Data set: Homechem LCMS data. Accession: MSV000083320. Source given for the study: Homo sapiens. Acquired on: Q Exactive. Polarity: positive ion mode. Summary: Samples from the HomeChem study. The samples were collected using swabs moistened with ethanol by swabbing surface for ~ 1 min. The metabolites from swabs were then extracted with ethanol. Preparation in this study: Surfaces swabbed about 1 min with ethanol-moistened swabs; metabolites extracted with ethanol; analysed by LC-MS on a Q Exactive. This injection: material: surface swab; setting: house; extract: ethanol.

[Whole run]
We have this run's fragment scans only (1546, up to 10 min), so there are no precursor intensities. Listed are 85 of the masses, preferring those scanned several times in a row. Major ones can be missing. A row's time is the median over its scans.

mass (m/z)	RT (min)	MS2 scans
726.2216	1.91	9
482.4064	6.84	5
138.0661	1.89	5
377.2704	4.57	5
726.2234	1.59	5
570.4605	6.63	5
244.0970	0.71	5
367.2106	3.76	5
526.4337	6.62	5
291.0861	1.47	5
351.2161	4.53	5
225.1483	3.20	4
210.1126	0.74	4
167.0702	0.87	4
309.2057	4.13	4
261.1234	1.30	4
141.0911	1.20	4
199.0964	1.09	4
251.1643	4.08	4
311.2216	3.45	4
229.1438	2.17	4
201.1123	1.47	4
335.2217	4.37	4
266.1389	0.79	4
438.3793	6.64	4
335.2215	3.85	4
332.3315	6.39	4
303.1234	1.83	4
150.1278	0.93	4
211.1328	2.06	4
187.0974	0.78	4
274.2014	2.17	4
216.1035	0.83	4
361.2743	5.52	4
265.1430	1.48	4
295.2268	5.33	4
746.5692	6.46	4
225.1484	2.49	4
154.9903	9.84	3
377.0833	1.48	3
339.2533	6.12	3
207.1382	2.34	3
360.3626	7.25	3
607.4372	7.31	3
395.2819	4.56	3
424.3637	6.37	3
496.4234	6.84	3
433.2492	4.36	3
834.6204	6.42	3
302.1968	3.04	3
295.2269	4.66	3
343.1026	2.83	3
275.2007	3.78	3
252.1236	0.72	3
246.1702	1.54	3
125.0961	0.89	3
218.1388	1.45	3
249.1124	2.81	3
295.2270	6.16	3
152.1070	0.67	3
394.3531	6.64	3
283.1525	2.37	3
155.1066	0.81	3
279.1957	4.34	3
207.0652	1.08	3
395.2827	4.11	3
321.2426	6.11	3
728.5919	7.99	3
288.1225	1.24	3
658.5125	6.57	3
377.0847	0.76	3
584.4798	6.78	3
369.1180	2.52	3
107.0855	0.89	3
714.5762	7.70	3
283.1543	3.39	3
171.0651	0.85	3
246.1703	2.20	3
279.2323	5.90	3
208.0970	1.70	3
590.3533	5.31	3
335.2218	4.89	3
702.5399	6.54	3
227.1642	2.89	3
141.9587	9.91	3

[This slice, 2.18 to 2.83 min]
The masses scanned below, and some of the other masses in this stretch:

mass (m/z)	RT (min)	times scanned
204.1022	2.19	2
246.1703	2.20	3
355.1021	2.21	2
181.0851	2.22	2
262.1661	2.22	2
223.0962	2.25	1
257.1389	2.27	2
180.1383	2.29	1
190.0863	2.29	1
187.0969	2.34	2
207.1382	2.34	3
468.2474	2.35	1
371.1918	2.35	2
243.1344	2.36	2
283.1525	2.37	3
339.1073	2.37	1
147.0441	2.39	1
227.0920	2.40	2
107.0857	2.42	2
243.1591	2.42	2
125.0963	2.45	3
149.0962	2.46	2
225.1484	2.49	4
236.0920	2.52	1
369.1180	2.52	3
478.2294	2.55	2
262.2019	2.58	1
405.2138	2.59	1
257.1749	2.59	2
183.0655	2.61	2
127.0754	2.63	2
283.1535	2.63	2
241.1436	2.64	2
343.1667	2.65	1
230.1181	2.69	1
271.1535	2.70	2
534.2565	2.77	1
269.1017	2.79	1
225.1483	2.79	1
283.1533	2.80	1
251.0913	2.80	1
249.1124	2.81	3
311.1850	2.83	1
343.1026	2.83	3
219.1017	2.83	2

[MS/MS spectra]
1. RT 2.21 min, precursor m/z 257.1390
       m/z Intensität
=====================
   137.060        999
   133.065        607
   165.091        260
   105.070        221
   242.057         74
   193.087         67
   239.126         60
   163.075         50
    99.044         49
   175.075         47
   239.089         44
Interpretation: Candidate ion formulas, none certain: C13H21O5+ 0.87. The first would be C13H20O5 as [M+H]+. If C13H21O5+: assigned ions: 193.087 C11H13O3+, 175.075 C11H11O2+, 165.091 C10H13O2+, 163.075 C10H11O2+, 137.060 C8H9O2+, 133.065 C9H9O+, 105.070 C8H9+, 99.044 C5H7O2+. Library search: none.

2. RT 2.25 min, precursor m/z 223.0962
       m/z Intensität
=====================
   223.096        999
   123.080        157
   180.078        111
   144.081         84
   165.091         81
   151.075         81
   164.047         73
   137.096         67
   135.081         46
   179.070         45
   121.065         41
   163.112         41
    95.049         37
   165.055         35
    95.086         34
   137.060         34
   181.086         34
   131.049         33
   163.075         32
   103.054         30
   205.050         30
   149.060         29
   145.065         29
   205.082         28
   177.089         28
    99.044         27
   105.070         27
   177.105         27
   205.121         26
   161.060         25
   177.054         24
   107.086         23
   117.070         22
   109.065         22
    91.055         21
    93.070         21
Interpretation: Composition C12H15O4+; not identified further. Estimated probability 0.92.
Peak formulas, by exact mass: 91.055: C7H7+; 93.070: C7H9+; 95.049: C6H7O+; 95.086: C7H11+; 99.044: C5H7O2+; 103.054: C8H7+; 105.070: C8H9+; 107.086: C8H11+; 109.065: C7H9O+; 117.070: C9H9+; 121.065: C8H9O+; 123.080: C8H11O+; 131.049: C9H7O+; 135.081: C9H11O+; 137.060: C8H9O2+; 137.096: C9H13O+; 145.065: C10H9O+; 149.060: C9H9O2+; 151.075: C9H11O2+; 161.060: C10H9O2+; 163.075: C10H11O2+; 164.047: C9H8O3+•; 165.055: C9H9O3+; 165.091: C10H13O2+; 177.054: C10H9O3+; 179.070: C10H11O3+; 180.078: C10H12O3+•; 181.086: C10H13O3+; 223.096: precursor

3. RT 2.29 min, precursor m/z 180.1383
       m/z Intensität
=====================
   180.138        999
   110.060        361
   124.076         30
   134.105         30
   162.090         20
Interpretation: Composition C11H18NO+; not identified further. Estimated probability 1.00.
Peak formulas, by exact mass: 110.060: C6H8NO+; 124.076: C7H10NO+; 180.138: precursor

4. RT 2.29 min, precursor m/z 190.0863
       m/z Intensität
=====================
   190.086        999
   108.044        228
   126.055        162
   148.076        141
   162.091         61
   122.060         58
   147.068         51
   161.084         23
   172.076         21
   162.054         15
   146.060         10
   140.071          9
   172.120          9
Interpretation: Composition C11H12NO2+; not identified further. Estimated probability 0.99.
Peak formulas, by exact mass: 108.044: C6H6NO+; 122.060: C7H8NO+; 126.055: C6H8NO2+; 140.071: C7H10NO2+; 146.060: C9H8NO+; 147.068: C9H9NO+•; 148.076: C9H10NO+; 161.084: C10H11NO+•; 162.054: C9H8NO2+; 162.091: C10H12NO+; 172.076: C11H10NO+; 190.086: precursor

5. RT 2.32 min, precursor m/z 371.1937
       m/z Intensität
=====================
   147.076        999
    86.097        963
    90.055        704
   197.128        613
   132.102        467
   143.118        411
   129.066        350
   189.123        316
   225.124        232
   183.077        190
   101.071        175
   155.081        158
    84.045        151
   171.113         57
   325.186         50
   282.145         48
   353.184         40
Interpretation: Best ion formula, uncertain: C16H27N4O6+. Estimated probability 0.80.
Peak formulas, by exact mass: 84.045: C4H6NO+; 86.097: C5H12N+; 90.055: C3H8NO2+; 101.071: C4H9N2O+; 129.066: C5H9N2O2+; 132.102: C6H14NO2+; 143.118: C7H15N2O+; 147.076: C5H11N2O3+; 155.081: C7H11N2O2+; 171.113: C8H15N2O2+; 183.077: C8H11N2O3+; 189.123: C8H17N2O3+; 197.128: C10H17N2O2+; 225.124: C11H17N2O3+; 282.145: C13H20N3O4+; 325.186: C15H25N4O4+

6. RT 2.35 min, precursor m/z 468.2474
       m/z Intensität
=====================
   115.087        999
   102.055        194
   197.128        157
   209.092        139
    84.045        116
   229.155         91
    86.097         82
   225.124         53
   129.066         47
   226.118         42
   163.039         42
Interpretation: Fragments with one fitting formula: 115.087 C5H11N2O+, 102.055 C4H8NO2+, 86.097 C5H12N+, 84.045 C4H6NO+. No formula scored well. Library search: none.

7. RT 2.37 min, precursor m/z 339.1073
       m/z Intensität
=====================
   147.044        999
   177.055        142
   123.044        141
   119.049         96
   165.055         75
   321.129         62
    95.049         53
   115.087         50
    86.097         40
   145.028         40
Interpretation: Likely O=C(C=Cc1ccc(O)cc1)OC1CC(O)(C(=O)O)CC(O)C1O or a close isomer (C16H18O8, [M+H]+). Estimated probability 0.81.
Peak formulas, by exact mass: 95.049: C6H7O+; 119.049: C8H7O+; 123.044: C7H7O2+; 145.028: C9H5O2+; 147.044: C9H7O2+; 165.055: C9H9O3+; 177.055: C10H9O3+
Possible structures for C16H18O8 [M+H]+ (probability): O=C(C=Cc1ccc(O)cc1)OC1CC(O)(C(=O)O)CC(O)C1O (46%); 4-P-Coumaroylquinic acid, O=C(C=Cc1ccc(O)cc1)OC1C(O)CC(O)(C(=O)O)CC1O (8%); O=C(C=Cc1ccc(O)cc1)OC(=O)C1(O)CC(O)C(O)C(O)C1 (7%); O=C(C=Cc1ccc(O)cc1)OC1(C(=O)O)CC(O)C(O)C(O)C1 (5%); other (34%)

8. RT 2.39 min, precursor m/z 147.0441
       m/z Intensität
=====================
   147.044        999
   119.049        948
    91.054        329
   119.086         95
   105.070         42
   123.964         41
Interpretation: Composition C9H7O2+; not identified further. Estimated probability 1.00.
Peak formulas, by exact mass: 91.054: C7H7+; 119.049: C8H7O+; 147.044: precursor

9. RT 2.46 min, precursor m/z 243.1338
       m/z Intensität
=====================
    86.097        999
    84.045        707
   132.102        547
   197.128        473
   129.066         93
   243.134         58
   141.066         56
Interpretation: C11H19N2O4+; most likely C11H18N2O4 as [M+H]+. No structure assigned. Estimated probability 0.83. Likely class: Carboxylic acids and derivatives.
Peak formulas, by exact mass: 84.045: C4H6NO+; 86.097: C5H12N+; 129.066: C5H9N2O2+; 132.102: C6H14NO2+; 141.066: C6H9N2O2+; 197.128: C10H17N2O2+; 243.134: precursor
Possible structures for C11H18N2O4 [M+H]+ (probability): 3-(5-butan-2-yl-3,6-dioxopiperazin-2-yl)propanoic acid, CCC(C)C1NC(=O)C(CCC(=O)O)NC1=O (7%); PyroglutamylIsoleucine, CCC(C)C(NC(=O)C1CCC(=O)N1)C(=O)O (6%); Pyroglutamylleucine, CC(C)CC(NC(=O)C1CCC(=O)N1)C(=O)O (5%); other (82%)

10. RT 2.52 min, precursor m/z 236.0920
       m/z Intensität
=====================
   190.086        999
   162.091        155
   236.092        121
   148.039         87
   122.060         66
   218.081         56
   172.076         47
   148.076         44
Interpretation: Composition C12H14NO4+; not identified further. Estimated probability 1.00.
Peak formulas, by exact mass: 122.060: C7H8NO+; 148.039: C8H6NO2+; 148.076: C9H10NO+; 162.091: C10H12NO+; 172.076: C11H10NO+; 190.086: C11H12NO2+; 218.081: C12H12NO3+; 236.092: precursor
Possible structures for C12H13NO4 [M+H]+ (probability): 2-methyl-2-(3-oxo-4H-1,4-benzoxazin-2-yl)propanoic acid, CC(C)(C(=O)O)C1Oc2ccccc2NC1=O (14%); other (86%)

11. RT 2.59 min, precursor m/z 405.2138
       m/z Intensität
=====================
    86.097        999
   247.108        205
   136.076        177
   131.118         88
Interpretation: C20H29N4O5+; most likely C20H28N4O5 as [M+H]+. No structure assigned. Estimated probability 0.78.
Peak formulas, by exact mass: 86.097: C5H12N+; 131.118: C6H15N2O+; 136.076: C8H10NO+; 247.108: C13H15N2O3+

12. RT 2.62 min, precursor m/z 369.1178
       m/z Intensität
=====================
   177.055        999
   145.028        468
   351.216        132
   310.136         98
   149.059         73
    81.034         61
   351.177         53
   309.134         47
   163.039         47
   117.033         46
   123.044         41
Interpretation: Likely 3-O-Feruloylquinic acid, COc1cc(C=CC(=O)OC2CC(O)(C(=O)O)CC(O)C2O)ccc1O or a close isomer (C17H20O9, [M+H]+). Estimated probability 0.76.
Peak formulas, by exact mass: 81.034: C5H5O+; 117.033: C8H5O+; 123.044: C7H7O2+; 145.028: C9H5O2+; 149.059: C9H9O2+; 163.039: C9H7O3+; 177.055: C10H9O3+
Possible structures for C17H20O9 [M+H]+ (probability): 3-O-Feruloylquinic acid, COc1cc(C=CC(=O)OC2CC(O)(C(=O)O)CC(O)C2O)ccc1O (15%); Methyl chlorogenate, COC(=O)C1(O)CC(O)C(O)C(OC(=O)C=Cc2ccc(O)c(O)c2)C1 (15%); 4-Feruloylquinic acid, COc1cc(C=CC(=O)OC2C(O)CC(O)(C(=O)O)CC2O)ccc1O (15%); COC(=O)C1OCC(OC(=O)C=Cc2ccc(O)c(OC)c2)C(O)C1O (3%); other (52%)

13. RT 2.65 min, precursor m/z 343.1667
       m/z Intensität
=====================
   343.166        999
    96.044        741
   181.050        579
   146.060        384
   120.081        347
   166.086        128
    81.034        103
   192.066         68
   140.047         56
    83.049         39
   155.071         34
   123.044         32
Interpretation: Fragments with one fitting formula: 120.081 C8H10N+, 96.044 C5H6NO+, 83.049 C5H7O+, 81.034 C5H5O+. Often a marker: 120.081 (phenylalanine immonium); isomers are possible. Candidate ion formulas, none certain: C19H23N2O4+ 0.42. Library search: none.

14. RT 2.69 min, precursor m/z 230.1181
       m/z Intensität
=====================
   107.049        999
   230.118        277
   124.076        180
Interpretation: Composition C14H16NO2+; not identified further. Estimated probability 1.00.
Peak formulas, by exact mass: 107.049: C7H7O+; 124.076: C7H10NO+; 230.118: precursor

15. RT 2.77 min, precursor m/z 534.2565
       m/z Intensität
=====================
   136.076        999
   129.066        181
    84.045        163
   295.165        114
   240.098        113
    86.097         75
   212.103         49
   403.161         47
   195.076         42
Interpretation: C25H36N5O8+; most likely C25H35N5O8 as [M+H]+. No structure assigned. Estimated probability 0.99.
Peak formulas, by exact mass: 84.045: C4H6NO+; 86.097: C5H12N+; 129.066: C5H9N2O2+; 136.076: C8H10NO+; 195.076: C9H11N2O3+; 212.103: C9H14N3O3+; 240.098: C10H14N3O4+; 295.165: C15H23N2O4+; 403.161: C19H23N4O6+
Possible structures for C25H35N5O8 [M+H]+ (probability): CC(C)CC(NC(=O)C(Cc1ccc(O)cc1)NC(=O)C(CCC(N)=O)NC(=O)C1CCC(=O)N1)C(=O)O (in silico) (10%); CCC(C)C(NC(=O)C(Cc1ccc(O)cc1)NC(=O)C(CCC(N)=O)NC(=O)C1CCC(=O)N1)C(=O)O (in silico) (3%); other (87%)

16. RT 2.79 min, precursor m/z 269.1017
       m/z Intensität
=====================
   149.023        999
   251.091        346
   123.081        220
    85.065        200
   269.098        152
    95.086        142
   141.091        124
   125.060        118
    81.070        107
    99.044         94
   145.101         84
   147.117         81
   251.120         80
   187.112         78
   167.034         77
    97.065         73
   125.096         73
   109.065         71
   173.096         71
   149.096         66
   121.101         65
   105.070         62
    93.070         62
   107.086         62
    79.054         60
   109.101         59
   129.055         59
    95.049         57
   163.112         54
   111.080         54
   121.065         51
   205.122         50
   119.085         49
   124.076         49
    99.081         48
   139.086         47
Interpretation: C13H17O6+; most likely C13H16O6 as [M+H]+. No structure assigned. Estimated probability 0.98.
Peak formulas, by exact mass: 79.054: C6H7+; 81.070: C6H9+; 85.065: C5H9O+; 93.070: C7H9+; 95.049: C6H7O+; 95.086: C7H11+; 97.065: C6H9O+; 99.044: C5H7O2+; 99.081: C6H11O+; 105.070: C8H9+; 107.086: C8H11+; 109.065: C7H9O+; 109.101: C8H13+; 111.080: C7H11O+; 119.085: C9H11+; 121.065: C8H9O+; 121.101: C9H13+; 123.081: C8H11O+; 125.060: C7H9O2+; 125.096: C8H13O+; 129.055: C6H9O3+; 141.091: C8H13O2+; 145.101: C11H13+; 147.117: C11H15+; 149.023: C8H5O3+; 149.096: C10H13O+; 163.112: C11H15O+; 167.034: C8H7O4+; 173.096: C12H13O+; 251.091: C13H15O5+
Possible structures for C13H16O6 [M+H]+ (probability): CC(CO)(CO)COC(=O)c1ccccc1C(=O)O (9%); CC(CO)(CO)COC(=O)c1ccc(C(=O)O)cc1 (in silico) (7%); other (84%)

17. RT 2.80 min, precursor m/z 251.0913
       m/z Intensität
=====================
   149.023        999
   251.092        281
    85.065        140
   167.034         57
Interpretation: Comes out with scan 16, and together they fit one molecule, C13H16O6, as [M+H]+ there and [M+H-H2O]+ here. That would make the ion C13H15O5+.
Peak formulas, by exact mass: 85.065: C5H9O+; 149.023: C8H5O3+; 167.034: C8H7O4+; 251.092: precursor

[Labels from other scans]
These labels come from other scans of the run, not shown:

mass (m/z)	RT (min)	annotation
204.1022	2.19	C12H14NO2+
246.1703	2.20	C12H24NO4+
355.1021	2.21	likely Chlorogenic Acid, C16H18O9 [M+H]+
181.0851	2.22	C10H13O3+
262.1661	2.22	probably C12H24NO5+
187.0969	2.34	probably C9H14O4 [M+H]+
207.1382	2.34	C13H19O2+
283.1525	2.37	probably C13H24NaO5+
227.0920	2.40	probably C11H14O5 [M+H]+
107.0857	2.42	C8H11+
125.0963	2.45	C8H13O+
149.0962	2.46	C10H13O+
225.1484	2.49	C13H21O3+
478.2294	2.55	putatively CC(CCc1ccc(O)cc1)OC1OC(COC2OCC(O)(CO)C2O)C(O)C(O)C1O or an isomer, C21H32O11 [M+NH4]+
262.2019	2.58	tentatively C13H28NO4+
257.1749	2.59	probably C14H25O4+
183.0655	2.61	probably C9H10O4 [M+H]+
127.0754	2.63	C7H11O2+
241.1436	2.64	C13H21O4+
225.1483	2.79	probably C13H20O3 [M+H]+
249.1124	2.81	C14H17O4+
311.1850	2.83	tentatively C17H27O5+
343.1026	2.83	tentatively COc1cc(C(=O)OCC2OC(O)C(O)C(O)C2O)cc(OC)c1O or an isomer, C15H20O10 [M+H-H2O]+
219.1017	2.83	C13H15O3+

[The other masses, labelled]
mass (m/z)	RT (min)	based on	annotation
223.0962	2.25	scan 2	C12H15O4+
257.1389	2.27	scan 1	unknown
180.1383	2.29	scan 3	C11H18NO+
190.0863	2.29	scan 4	C11H12NO2+
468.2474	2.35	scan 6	unknown
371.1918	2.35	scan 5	tentatively C16H27N4O6+
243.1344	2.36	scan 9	probably C11H18N2O4 [M+H]+
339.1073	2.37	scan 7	likely O=C(C=Cc1ccc(O)cc1)OC1CC(O)(C(=O)O)CC(O)C1O or an isomer, C16H18O8 [M+H]+
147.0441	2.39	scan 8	C9H7O2+
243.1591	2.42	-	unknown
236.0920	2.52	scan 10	C12H14NO4+
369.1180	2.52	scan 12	likely 3-O-Feruloylquinic acid or an isomer, C17H20O9 [M+H]+
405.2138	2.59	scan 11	probably C20H28N4O5 [M+H]+
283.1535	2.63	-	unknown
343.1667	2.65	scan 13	unknown
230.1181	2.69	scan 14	C14H16NO2+
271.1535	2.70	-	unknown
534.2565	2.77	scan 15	probably C25H35N5O8 [M+H]+
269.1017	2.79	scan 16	probably C13H16O6 [M+H]+
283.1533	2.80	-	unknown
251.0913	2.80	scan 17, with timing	probably [M+H-H2O]+ of the molecule that gives 269.1017 (C13H16O6)

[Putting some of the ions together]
- At 2.79 min, 2 masses probably come from one molecule, C13H16O6: 269.1017 [M+H]+ and 251.0913 [M+H-H2O]+.